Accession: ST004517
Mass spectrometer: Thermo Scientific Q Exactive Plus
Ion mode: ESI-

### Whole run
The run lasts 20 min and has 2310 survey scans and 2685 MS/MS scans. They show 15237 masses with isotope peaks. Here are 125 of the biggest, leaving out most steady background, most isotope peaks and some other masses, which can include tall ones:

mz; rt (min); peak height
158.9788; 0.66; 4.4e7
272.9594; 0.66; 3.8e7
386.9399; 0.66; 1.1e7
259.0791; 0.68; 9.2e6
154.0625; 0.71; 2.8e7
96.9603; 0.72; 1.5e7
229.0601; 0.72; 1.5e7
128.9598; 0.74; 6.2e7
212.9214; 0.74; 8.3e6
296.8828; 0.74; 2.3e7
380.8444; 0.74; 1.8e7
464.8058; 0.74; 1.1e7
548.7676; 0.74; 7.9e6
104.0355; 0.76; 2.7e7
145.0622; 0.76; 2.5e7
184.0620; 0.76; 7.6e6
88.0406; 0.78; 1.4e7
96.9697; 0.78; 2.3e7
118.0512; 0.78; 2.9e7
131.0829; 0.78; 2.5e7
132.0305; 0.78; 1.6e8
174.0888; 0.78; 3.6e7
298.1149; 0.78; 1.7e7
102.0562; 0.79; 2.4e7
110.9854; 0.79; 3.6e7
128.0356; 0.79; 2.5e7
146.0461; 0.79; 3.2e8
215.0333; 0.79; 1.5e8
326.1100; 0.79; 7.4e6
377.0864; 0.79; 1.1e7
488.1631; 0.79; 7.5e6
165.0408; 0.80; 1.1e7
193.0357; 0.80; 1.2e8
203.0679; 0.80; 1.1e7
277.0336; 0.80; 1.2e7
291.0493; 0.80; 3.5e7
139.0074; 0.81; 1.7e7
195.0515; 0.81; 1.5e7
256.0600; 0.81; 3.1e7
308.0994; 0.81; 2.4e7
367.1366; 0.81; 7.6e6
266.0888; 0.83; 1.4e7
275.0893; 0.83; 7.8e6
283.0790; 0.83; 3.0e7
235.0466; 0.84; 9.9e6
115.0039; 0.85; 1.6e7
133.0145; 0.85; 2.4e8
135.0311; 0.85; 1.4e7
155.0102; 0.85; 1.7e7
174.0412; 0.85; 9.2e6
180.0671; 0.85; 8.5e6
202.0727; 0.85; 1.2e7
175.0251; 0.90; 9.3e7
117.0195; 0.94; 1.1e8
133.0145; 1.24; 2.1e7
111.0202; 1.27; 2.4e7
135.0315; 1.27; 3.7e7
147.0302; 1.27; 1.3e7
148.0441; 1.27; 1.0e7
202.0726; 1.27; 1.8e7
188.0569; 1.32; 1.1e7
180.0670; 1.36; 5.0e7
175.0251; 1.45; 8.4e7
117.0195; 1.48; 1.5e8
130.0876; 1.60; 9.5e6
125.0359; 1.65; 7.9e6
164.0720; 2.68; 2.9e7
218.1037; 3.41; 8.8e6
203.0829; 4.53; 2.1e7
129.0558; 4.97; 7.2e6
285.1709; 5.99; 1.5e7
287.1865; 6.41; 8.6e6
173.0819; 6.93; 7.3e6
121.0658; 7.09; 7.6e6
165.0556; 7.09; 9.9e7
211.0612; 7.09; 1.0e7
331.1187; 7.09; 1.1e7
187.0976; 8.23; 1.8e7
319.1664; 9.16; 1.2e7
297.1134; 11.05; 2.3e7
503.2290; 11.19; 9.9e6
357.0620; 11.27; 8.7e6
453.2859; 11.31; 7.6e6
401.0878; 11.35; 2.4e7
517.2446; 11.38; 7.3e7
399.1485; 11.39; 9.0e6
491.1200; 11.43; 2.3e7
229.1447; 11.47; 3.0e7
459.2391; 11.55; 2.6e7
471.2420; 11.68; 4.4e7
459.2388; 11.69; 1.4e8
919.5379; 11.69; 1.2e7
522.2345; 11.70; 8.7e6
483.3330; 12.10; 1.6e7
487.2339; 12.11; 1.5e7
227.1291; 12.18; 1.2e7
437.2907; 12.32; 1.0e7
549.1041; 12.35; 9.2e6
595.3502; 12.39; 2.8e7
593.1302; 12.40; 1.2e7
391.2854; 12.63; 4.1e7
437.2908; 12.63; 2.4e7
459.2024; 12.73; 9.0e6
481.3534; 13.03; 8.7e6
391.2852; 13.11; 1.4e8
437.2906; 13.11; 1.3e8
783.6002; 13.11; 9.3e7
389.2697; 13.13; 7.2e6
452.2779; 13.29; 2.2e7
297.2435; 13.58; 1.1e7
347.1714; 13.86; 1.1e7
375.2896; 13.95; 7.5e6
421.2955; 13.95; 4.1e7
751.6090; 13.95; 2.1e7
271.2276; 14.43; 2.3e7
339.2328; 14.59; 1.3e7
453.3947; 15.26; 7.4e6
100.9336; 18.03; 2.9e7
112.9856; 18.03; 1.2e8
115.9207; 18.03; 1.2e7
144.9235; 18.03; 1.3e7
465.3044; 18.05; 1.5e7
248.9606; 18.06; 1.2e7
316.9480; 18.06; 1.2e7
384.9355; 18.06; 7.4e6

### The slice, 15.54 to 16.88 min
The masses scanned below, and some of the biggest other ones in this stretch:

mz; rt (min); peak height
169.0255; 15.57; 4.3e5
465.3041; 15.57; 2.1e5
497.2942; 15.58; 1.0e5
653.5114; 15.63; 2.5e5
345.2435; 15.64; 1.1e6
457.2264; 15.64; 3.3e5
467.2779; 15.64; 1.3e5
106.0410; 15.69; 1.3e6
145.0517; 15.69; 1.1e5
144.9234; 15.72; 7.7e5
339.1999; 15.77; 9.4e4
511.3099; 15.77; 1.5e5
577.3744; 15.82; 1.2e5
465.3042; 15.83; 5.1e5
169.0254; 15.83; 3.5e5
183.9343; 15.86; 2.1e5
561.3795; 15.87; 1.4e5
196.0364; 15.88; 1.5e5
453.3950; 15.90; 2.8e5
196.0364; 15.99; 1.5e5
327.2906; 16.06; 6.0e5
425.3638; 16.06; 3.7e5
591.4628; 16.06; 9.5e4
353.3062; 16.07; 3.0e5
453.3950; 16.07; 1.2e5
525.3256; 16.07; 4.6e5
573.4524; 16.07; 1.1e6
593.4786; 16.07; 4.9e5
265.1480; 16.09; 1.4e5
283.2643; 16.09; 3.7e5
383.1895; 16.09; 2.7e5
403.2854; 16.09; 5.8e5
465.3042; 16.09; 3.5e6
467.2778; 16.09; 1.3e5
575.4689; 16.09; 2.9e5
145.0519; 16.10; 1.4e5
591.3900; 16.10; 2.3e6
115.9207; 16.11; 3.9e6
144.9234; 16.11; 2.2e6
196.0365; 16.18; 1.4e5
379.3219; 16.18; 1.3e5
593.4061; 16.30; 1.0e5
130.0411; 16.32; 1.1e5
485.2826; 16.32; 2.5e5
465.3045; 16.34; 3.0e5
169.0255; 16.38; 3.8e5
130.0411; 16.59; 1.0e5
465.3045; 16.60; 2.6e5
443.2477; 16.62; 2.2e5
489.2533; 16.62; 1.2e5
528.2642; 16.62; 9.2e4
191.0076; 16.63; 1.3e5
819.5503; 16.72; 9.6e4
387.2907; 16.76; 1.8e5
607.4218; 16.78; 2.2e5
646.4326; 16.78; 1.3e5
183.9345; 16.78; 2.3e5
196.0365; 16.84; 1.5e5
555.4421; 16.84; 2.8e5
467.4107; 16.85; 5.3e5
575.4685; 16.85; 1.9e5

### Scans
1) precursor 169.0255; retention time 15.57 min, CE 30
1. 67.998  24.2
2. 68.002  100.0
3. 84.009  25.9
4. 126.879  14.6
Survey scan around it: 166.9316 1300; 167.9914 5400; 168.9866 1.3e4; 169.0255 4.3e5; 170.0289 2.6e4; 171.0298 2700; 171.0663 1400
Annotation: Composition C6H5N2O4-; not identified further.
Assigned peaks: 68.002 C2N2O-•; 84.009 C3H2NO2- (C3H3NO2 lost)

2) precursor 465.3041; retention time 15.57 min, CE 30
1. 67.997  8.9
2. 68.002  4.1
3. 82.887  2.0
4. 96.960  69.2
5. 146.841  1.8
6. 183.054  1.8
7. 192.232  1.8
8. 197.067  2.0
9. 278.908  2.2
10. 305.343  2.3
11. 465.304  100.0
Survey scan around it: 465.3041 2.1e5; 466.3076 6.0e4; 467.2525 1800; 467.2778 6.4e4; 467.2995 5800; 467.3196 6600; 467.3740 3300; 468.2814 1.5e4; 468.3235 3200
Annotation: [M-H]- of C27H46O4S; probably cholesterol sulfate, CC(C)CCCC(C)C1CCC2C3CC=C4CC(OS(=O)(=O)O)CCC4(C)C3CCC12C or a near isomer. Likely class: Steroids and steroid derivatives. A better scan would help confirm this.
Candidates for C27H46O4S [M-H]-, with the chance of each: 37% cholesterol sulfate, CC(C)CCCC(C)C1CCC2C3CC=C4CC(OS(=O)(=O)O)CCC4(C)C3CCC12C; 9% CC(CCC(C)(C)C)C1CCC2C3CC=C4CC(OS(=O)(=O)O)CCC4(C)C3CCC12C; 6% CC(C)CCCC(C)C1CC2C3CC=C4CC(OS(=O)(=O)O)CCC4(C)C3CCC2(C)C1; 4% 5a-cholest-7-en-3b-ol sulfate, CC(C)CCCC(C)C1CCC2C3=CCC4CC(OS(=O)(=O)O)CCC4(C)C3CCC21C; 44% none of these
Assigned peaks: 96.960 HO4S-; 465.304 C27H45O4S- precursor

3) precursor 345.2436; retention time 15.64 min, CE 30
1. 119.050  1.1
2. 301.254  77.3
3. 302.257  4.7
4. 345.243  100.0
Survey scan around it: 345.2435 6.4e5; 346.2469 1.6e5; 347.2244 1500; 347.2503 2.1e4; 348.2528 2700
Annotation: [M-H]- of C22H34O3; a weak lead is Ginkgolic acid, CCCCCCC=CCCCCCCCc1cccc(O)c1C(=O)O or something close to it. Likely class: Benzene and substituted derivatives.
Assigned peaks: 301.254 C21H33O- (CO2 lost); 345.243 C22H33O3- precursor

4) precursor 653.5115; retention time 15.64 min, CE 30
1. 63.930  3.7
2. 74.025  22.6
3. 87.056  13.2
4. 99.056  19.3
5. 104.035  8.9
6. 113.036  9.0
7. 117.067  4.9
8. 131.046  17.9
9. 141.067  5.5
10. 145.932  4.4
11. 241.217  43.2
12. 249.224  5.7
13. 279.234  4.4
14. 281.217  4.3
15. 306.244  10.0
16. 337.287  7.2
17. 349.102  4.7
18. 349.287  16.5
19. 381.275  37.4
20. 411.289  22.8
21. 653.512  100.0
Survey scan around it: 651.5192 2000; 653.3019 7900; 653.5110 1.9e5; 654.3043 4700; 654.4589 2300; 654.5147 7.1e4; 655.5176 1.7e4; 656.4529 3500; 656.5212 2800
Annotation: Ion C37H69N2O7-, likely [M-H]- of C37H70N2O7; structure open. Likely class: Carboxylic acids and derivatives.
Candidates for C37H70N2O7 [M-H]-, with the chance of each: 48% CC(C)CCCCCCCCCCCC(=O)OC(CCCCCCCCCCCC(C)C)CC(=O)NCC(=O)NC(CO)C(=O)O; 9% CCCC(C)CCCCCCCCCC(CC(=O)NCC(=O)NC(CO)C(=O)O)OC(=O)CCCCCCCCCCCC(C)C; 8% NAGlySer 15:0/17:0, CCCCCCCCCCCCCCC(=O)OC(CCCCCCCC)CCCCCCCC(=O)NCC(=O)NC(CO)C(=O)O; 35% none of these
Assigned peaks: 74.025 C2H4NO2-; 87.056 C3H7N2O-; 99.056 C4H7N2O-; 104.035 C3H6NO3-; 113.036 C4H5N2O2-; 117.067 C4H9N2O2-; 131.046 C4H7N2O3-; 141.067 C6H9N2O2-; 241.217 C15H29O2-; 279.234 C18H31O2-; 306.244 C19H32NO2-; 337.287 C20H37N2O2-; 349.287 C21H37N2O2-; 381.275 C21H37N2O4-; 653.512 C37H69N2O7- precursor

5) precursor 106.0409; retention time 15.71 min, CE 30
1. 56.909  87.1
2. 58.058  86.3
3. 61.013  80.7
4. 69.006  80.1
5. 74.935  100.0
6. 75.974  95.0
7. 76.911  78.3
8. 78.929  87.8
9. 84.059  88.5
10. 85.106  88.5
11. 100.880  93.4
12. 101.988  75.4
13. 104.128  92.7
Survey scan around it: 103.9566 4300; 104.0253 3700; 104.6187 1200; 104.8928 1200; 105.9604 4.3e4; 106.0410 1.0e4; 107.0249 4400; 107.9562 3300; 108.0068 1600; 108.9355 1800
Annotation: Tentative composition C5H4N3-. A better scan would help confirm this. Much of the strong signal is not assigned to this ion. The spectrum may be mixed.

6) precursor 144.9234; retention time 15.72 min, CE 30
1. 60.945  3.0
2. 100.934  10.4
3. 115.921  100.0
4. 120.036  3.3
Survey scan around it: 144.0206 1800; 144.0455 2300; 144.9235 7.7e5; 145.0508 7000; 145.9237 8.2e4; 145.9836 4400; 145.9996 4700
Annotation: Likely inorganic or metal-containing ion.

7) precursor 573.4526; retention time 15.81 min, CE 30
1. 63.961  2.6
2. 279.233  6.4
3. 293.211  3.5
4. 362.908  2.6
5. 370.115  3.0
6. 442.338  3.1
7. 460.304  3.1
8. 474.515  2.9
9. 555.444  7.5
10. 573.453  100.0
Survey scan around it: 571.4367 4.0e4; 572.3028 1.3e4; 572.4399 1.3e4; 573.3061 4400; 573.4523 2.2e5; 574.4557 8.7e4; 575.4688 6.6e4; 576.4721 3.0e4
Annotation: Composition C36H61O5-; not identified further.
Candidates for C36H62O5 [M-H]-, with the chance of each: 10% CCCCCC=CCC=CCCCCCCCC(=O)OC(CCCCCCCC(=O)CC=CCCCCC)C(=O)O; 5% CCCCCC=CCC=CCCCCCCCC(=O)OOOC(=O)CCCCCCCC=CCC=CCCCCC; 85% none of these
Assigned peaks: 279.233 C18H31O2-; 293.211 C18H29O3-; 555.444 C36H59O4- (H2O lost); 573.453 C36H61O5- precursor

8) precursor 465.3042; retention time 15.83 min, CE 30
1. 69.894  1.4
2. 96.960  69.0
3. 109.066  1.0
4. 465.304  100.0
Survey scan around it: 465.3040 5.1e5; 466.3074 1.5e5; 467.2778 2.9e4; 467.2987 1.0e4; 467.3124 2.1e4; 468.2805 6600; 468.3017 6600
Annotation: [M-H]- of C27H46O4S; a weak lead is cholesterol sulfate, CC(C)CCCC(C)C1CCC2C3CC=C4CC(OS(=O)(=O)O)CCC4(C)C3CCC12C or something close to it. Likely class: Steroids and steroid derivatives.
Candidates for C27H46O4S [M-H]-, with the chance of each: 43% cholesterol sulfate, CC(C)CCCC(C)C1CCC2C3CC=C4CC(OS(=O)(=O)O)CCC4(C)C3CCC12C; 9% CC(CCC(C)(C)C)C1CCC2C3CC=C4CC(OS(=O)(=O)O)CCC4(C)C3CCC12C; 7% CC(C)CCCC(C)C1CC2C3CC=C4CC(OS(=O)(=O)O)CCC4(C)C3CCC2(C)C1; 4% CC(C)CCCC(C)C1CCC2C3CC=C4CCCC(OS(=O)(=O)O)C4(C)C3CCC12C; 3% CCCCCCCCC1CCC2C3CC=C4CC(OS(=O)(=O)O)CCC4(C)C3CCC12C; 34% none of these
Assigned peaks: 96.960 HO4S-; 465.304 C27H45O4S- precursor

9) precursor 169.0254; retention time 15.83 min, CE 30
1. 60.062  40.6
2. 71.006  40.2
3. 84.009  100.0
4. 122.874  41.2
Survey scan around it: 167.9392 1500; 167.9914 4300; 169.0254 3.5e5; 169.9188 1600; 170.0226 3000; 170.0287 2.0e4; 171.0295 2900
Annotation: Composition C6H5N2O4-; not identified further. Much of the strong signal is not assigned to this ion.

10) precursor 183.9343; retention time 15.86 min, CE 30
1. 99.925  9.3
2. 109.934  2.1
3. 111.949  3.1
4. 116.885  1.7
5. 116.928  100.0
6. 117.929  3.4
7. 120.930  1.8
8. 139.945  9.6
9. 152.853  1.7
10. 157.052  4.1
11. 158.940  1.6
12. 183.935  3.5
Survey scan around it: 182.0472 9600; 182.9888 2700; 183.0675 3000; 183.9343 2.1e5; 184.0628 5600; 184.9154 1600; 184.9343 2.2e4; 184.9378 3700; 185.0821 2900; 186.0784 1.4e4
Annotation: Likely inorganic or metal-containing ion.

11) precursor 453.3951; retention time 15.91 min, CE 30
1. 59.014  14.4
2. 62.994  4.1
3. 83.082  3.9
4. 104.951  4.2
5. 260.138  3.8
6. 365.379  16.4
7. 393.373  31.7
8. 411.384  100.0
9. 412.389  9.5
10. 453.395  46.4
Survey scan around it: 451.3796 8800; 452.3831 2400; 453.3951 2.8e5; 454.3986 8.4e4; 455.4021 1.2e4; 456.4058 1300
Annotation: Composition C28H53O4-; not identified further. Likely class: Fatty Acyls.
Assigned peaks: 59.014 C2H3O2-; 365.379 C25H49O- (C3H4O3 lost); 393.373 C26H49O2- (C2H4O2 lost); 411.384 C26H51O3- (C2H2O lost); 453.395 C28H53O4- precursor

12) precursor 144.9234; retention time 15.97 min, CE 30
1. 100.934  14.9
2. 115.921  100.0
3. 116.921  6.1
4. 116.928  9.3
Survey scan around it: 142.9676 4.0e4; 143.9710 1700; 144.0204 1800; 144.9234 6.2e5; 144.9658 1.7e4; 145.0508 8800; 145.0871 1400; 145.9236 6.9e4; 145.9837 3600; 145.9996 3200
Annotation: Likely inorganic or metal-containing ion.

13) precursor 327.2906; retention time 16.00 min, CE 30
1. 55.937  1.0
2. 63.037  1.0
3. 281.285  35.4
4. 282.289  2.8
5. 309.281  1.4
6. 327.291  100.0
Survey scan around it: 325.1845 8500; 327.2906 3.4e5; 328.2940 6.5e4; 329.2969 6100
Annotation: Composition C20H39O3-; not identified further.
Assigned peaks: 281.285 C19H37O- (CH2O2 lost); 327.291 C20H39O3- precursor

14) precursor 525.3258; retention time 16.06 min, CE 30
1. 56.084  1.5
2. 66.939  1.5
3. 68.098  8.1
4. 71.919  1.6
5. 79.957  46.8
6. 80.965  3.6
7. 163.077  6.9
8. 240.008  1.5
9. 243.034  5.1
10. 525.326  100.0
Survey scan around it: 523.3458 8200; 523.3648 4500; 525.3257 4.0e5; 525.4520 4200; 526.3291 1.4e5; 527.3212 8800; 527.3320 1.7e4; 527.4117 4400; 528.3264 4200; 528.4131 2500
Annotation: Ion C29H49O6S-, likely [M-H]- of C29H50O6S; structure open. Likely class: Prenol lipids.
Candidates for C29H50O6S [M-H]-, with the chance of each: 6% Cc1c(C)c2c(c(C)c1O)CC(OS(=O)(=O)O)C(C)(CCCC(C)CCCC(C)CCCC(C)C)O2; 5% Cc1c(C)c2c(c(C)c1OS(=O)(=O)O)CCC(C)(CCCC(C)CCCC(C)CCCC(C)CO)O2 (in silico); 3% Cc1c(C)c2c(c(C)c1OS(=O)(=O)O)CC(O)C(C)(CCCC(C)CCCC(C)CCCC(C)C)O2 (in silico); 86% none of these
Assigned peaks: 80.965 HO3S-; 163.077 C10H11O2-; 243.034 C10H11O5S-; 525.326 C29H49O6S- precursor

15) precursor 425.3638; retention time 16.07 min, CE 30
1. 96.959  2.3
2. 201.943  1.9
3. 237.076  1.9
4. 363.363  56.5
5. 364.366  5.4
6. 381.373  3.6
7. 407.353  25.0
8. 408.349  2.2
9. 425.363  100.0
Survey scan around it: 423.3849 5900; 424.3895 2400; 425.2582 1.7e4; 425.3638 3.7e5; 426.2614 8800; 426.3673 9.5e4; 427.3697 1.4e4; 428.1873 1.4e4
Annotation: Ion C26H49O4-, likely [M-H]- of C26H50O4; structure open. Likely class: Fatty Acyls.
Assigned peaks: 363.363 C25H47O- (CH2O3 lost); 381.373 C25H49O2- (CO2 lost); 407.353 C26H47O3- (H2O lost); 425.363 C26H49O4- precursor

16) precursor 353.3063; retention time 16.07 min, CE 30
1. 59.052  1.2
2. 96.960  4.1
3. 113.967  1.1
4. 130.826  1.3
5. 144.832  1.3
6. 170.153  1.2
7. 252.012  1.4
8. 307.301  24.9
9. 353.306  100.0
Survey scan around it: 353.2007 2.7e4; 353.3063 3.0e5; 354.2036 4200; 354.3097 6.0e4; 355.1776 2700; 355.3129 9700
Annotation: Composition C22H41O3-; not identified further. Likely class: Fatty Acyls.
Assigned peaks: 307.301 C21H39O- (CH2O2 lost); 353.306 C22H41O3- precursor

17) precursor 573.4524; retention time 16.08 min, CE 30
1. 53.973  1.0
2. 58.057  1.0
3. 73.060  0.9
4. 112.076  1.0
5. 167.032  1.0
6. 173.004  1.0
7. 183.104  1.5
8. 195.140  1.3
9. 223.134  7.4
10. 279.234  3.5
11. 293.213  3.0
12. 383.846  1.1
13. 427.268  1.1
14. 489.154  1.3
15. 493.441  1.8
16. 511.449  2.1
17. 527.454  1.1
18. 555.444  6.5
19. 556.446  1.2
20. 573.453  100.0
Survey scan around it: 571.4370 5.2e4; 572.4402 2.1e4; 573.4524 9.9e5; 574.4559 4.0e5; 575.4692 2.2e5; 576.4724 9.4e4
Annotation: Tentative composition C36H61O5-.
Assigned peaks: 195.140 C12H19O2-; 223.134 C13H19O3-; 279.234 C18H31O2-; 293.213 C18H29O3-; 493.441 C35H57O- (CH4O4 lost); 555.444 C36H59O4- (H2O lost); 573.453 C36H61O5- precursor

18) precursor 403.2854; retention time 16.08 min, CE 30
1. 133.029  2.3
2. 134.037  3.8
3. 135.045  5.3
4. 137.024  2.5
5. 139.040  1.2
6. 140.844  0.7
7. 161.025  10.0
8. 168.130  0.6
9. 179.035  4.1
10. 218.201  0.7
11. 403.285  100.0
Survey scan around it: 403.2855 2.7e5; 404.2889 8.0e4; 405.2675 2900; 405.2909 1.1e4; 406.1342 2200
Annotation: Ion C25H39O4-, likely [M-H]- of C25H40O4; structure open. Likely class: Cinnamic acids and derivatives.
Candidates for C25H40O4 [M-H]-, with the chance of each: 50% hexadecyl 3-(3,4-dihydroxyphenyl)prop-2-enoate, CCCCCCCCCCCCCCCCOC(=O)C=Cc1ccc(O)c(O)c1; 50% none of these
Assigned peaks: 133.029 C8H5O2-; 134.037 C8H6O2-•; 135.045 C8H7O2-; 137.024 C7H5O3-; 139.040 C7H7O3-; 161.025 C9H5O3-; 179.035 C9H7O4-; 403.285 C25H39O4- precursor

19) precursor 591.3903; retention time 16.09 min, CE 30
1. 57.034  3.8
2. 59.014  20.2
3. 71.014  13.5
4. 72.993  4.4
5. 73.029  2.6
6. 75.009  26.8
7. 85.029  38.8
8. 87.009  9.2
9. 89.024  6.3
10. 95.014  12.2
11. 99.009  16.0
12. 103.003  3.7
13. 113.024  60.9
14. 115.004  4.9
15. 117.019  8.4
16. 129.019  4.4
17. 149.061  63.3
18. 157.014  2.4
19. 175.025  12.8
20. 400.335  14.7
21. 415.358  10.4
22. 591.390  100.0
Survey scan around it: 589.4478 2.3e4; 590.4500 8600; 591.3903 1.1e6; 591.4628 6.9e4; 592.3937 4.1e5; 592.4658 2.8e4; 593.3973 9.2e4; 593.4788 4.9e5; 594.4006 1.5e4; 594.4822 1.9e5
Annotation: Ion C34H55O8-, likely [M-H]- of C34H56O8; structure open.
Candidates for C34H56O8 [M-H]-, with the chance of each: 15% Cc1c(OC2OC(C(=O)O)C(O)C(O)C2O)cc2c(c1C)OC(C)(CCCC(C)CCCC(C)CCCC(C)C)CC2 (in silico); 85% none of these
Assigned peaks: 57.034 C3H5O-; 59.014 C2H3O2-; 71.014 C3H3O2-; 72.993 C2HO3-; 73.029 C3H5O2-; 75.009 C2H3O3-; 85.029 C4H5O2-; 87.009 C3H3O3-; 89.024 C3H5O3-; 95.014 C5H3O2-; 99.009 C4H3O3-; 103.003 C3H3O4-; 113.024 C5H5O3-; 115.004 C4H3O4-; 117.019 C4H5O4-; 129.019 C5H5O4-; 149.061 C9H9O2-; 175.025 C6H7O6-; 400.335 C27H44O2-•; 415.358 C28H47O2-; 591.390 C34H55O8- precursor

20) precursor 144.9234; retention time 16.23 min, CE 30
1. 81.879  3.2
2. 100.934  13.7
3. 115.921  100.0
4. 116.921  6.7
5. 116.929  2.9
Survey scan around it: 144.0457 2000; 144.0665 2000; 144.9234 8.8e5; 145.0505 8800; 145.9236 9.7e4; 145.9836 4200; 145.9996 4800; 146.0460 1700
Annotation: Likely inorganic or metal-containing ion.

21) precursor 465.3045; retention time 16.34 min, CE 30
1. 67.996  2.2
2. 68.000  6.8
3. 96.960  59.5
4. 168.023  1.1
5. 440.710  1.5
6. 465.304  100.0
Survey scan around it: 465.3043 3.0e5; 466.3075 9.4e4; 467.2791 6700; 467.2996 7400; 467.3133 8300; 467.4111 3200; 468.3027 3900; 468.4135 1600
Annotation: [M-H]- of C27H46O4S; probably cholesterol sulfate, CC(C)CCCC(C)C1CCC2C3CC=C4CC(OS(=O)(=O)O)CCC4(C)C3CCC12C or a near isomer. Likely class: Steroids and steroid derivatives.
Candidates for C27H46O4S [M-H]-, with the chance of each: 33% cholesterol sulfate, CC(C)CCCC(C)C1CCC2C3CC=C4CC(OS(=O)(=O)O)CCC4(C)C3CCC12C; 6% CC(CCC(C)(C)C)C1CCC2C3CC=C4CC(OS(=O)(=O)O)CCC4(C)C3CCC12C; 3% CC(C)CCCC(C)C1CC2C3CC=C4CC(OS(=O)(=O)O)CCC4(C)C3CCC2(C)C1; 3% CCC(C)CCC(C)C1CCC2C3CC=C4CC(OS(=O)(=O)O)CCC4(C)C3CCC12C (in silico); 55% none of these
Assigned peaks: 96.960 HO4S-; 465.304 C27H45O4S- precursor

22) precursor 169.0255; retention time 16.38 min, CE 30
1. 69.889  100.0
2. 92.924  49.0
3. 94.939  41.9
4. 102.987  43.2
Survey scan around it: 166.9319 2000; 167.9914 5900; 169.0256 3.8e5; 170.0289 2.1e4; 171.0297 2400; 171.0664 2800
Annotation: Tentative composition C6H5N2O4-. Much of the strong signal is not assigned to this ion.

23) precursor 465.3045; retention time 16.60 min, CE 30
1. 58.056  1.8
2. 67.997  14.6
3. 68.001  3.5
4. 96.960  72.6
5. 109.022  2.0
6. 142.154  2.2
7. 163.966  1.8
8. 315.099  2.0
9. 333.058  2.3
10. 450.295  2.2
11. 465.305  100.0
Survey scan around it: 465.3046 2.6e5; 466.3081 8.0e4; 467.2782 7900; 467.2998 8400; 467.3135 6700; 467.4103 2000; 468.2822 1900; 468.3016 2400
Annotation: [M-H]- of C27H46O4S; a weak lead is cholesterol sulfate, CC(C)CCCC(C)C1CCC2C3CC=C4CC(OS(=O)(=O)O)CCC4(C)C3CCC12C or something close to it. Likely class: Steroids and steroid derivatives. A better scan would help confirm this.
Candidates for C27H46O4S [M-H]-, with the chance of each: 37% cholesterol sulfate, CC(C)CCCC(C)C1CCC2C3CC=C4CC(OS(=O)(=O)O)CCC4(C)C3CCC12C; 9% CC(CCC(C)(C)C)C1CCC2C3CC=C4CC(OS(=O)(=O)O)CCC4(C)C3CCC12C; 7% CC(C)CCCC(C)C1CC2C3CC=C4CC(OS(=O)(=O)O)CCC4(C)C3CCC2(C)C1; 3% 5a-cholest-7-en-3b-ol sulfate, CC(C)CCCC(C)C1CCC2C3=CCC4CC(OS(=O)(=O)O)CCC4(C)C3CCC21C; 3% CCCCCCCCC1CCC2C3CC=C4CC(OS(=O)(=O)O)CCC4(C)C3CCC12C; 41% none of these
Assigned peaks: 96.960 HO4S-; 465.305 C27H45O4S- precursor

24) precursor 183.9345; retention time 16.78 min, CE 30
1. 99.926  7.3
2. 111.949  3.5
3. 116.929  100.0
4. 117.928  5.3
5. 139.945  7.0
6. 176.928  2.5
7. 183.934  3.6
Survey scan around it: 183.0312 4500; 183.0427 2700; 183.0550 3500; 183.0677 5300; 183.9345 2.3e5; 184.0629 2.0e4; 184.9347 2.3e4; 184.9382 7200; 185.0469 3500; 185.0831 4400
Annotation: Likely inorganic or metal-containing ion.

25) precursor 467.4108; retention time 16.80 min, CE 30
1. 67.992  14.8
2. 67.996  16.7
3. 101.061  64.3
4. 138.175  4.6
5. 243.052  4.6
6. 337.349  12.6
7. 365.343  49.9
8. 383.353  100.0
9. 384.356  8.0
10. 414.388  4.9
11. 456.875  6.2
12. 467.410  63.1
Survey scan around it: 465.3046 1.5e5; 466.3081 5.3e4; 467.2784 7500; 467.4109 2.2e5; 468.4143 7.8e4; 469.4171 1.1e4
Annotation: Composition C29H55O4-; not identified further.
Assigned peaks: 101.061 C5H9O2-; 337.349 C23H45O-; 365.343 C24H45O2-; 383.353 C24H47O3- (C5H8O lost); 467.410 C29H55O4- precursor

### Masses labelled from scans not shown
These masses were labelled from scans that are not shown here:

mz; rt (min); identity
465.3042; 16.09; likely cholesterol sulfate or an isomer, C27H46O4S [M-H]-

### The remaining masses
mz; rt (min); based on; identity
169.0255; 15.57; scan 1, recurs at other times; C6H5N2O4- (perhaps background, or a peak's tail)
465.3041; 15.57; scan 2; likely cholesterol sulfate or an isomer, C27H46O4S [M-H]-
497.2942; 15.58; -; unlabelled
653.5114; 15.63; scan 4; probably C37H70N2O7 [M-H]-
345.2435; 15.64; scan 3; tentatively Ginkgolic acid or an isomer, C22H34O3 [M-H]-
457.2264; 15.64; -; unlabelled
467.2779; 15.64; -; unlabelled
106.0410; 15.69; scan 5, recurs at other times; tentatively C5H4N3- (the spectrum may be mixed) (perhaps background, or a peak's tail)
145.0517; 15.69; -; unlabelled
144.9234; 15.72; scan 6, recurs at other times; probably an inorganic or metal-containing ion (perhaps background, or a peak's tail)
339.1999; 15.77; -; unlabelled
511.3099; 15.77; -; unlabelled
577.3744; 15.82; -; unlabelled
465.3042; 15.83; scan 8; tentatively cholesterol sulfate or an isomer, C27H46O4S [M-H]-
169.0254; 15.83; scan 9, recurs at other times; probably C6H5N2O4- (the spectrum may be mixed) (perhaps background, or a peak's tail)
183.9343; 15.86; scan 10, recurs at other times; probably an inorganic or metal-containing ion (perhaps background, or a peak's tail)
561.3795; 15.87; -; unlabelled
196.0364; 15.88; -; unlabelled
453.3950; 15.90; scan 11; C28H53O4-
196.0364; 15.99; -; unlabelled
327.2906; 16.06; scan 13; C20H39O3-
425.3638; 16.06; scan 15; probably C26H50O4 [M-H]-
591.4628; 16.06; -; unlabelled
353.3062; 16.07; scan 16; C22H41O3-
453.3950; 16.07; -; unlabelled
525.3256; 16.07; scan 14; probably C29H50O6S [M-H]-
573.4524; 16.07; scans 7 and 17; C36H61O5-
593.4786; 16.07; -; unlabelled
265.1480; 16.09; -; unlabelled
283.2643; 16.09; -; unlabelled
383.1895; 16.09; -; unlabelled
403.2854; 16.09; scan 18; probably C25H40O4 [M-H]-
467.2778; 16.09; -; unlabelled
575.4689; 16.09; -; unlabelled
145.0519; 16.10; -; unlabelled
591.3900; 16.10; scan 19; probably C34H56O8 [M-H]-
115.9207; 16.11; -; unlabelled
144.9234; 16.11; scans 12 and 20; probably an inorganic or metal-containing ion
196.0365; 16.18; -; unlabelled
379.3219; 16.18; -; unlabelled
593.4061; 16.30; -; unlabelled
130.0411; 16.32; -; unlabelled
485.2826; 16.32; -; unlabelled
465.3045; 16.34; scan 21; likely cholesterol sulfate or an isomer, C27H46O4S [M-H]-
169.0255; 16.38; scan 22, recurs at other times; tentatively C6H5N2O4- (the spectrum may be mixed) (perhaps background, or a peak's tail)
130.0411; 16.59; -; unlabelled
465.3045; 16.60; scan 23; tentatively cholesterol sulfate or an isomer, C27H46O4S [M-H]-
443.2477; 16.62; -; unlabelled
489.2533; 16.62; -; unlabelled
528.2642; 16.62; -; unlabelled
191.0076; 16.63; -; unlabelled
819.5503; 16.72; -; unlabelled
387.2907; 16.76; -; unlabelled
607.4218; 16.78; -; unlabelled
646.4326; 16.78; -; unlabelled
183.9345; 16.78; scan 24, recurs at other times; probably an inorganic or metal-containing ion (perhaps background, or a peak's tail)
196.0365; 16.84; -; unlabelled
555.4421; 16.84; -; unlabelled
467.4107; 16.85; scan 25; C29H55O4-
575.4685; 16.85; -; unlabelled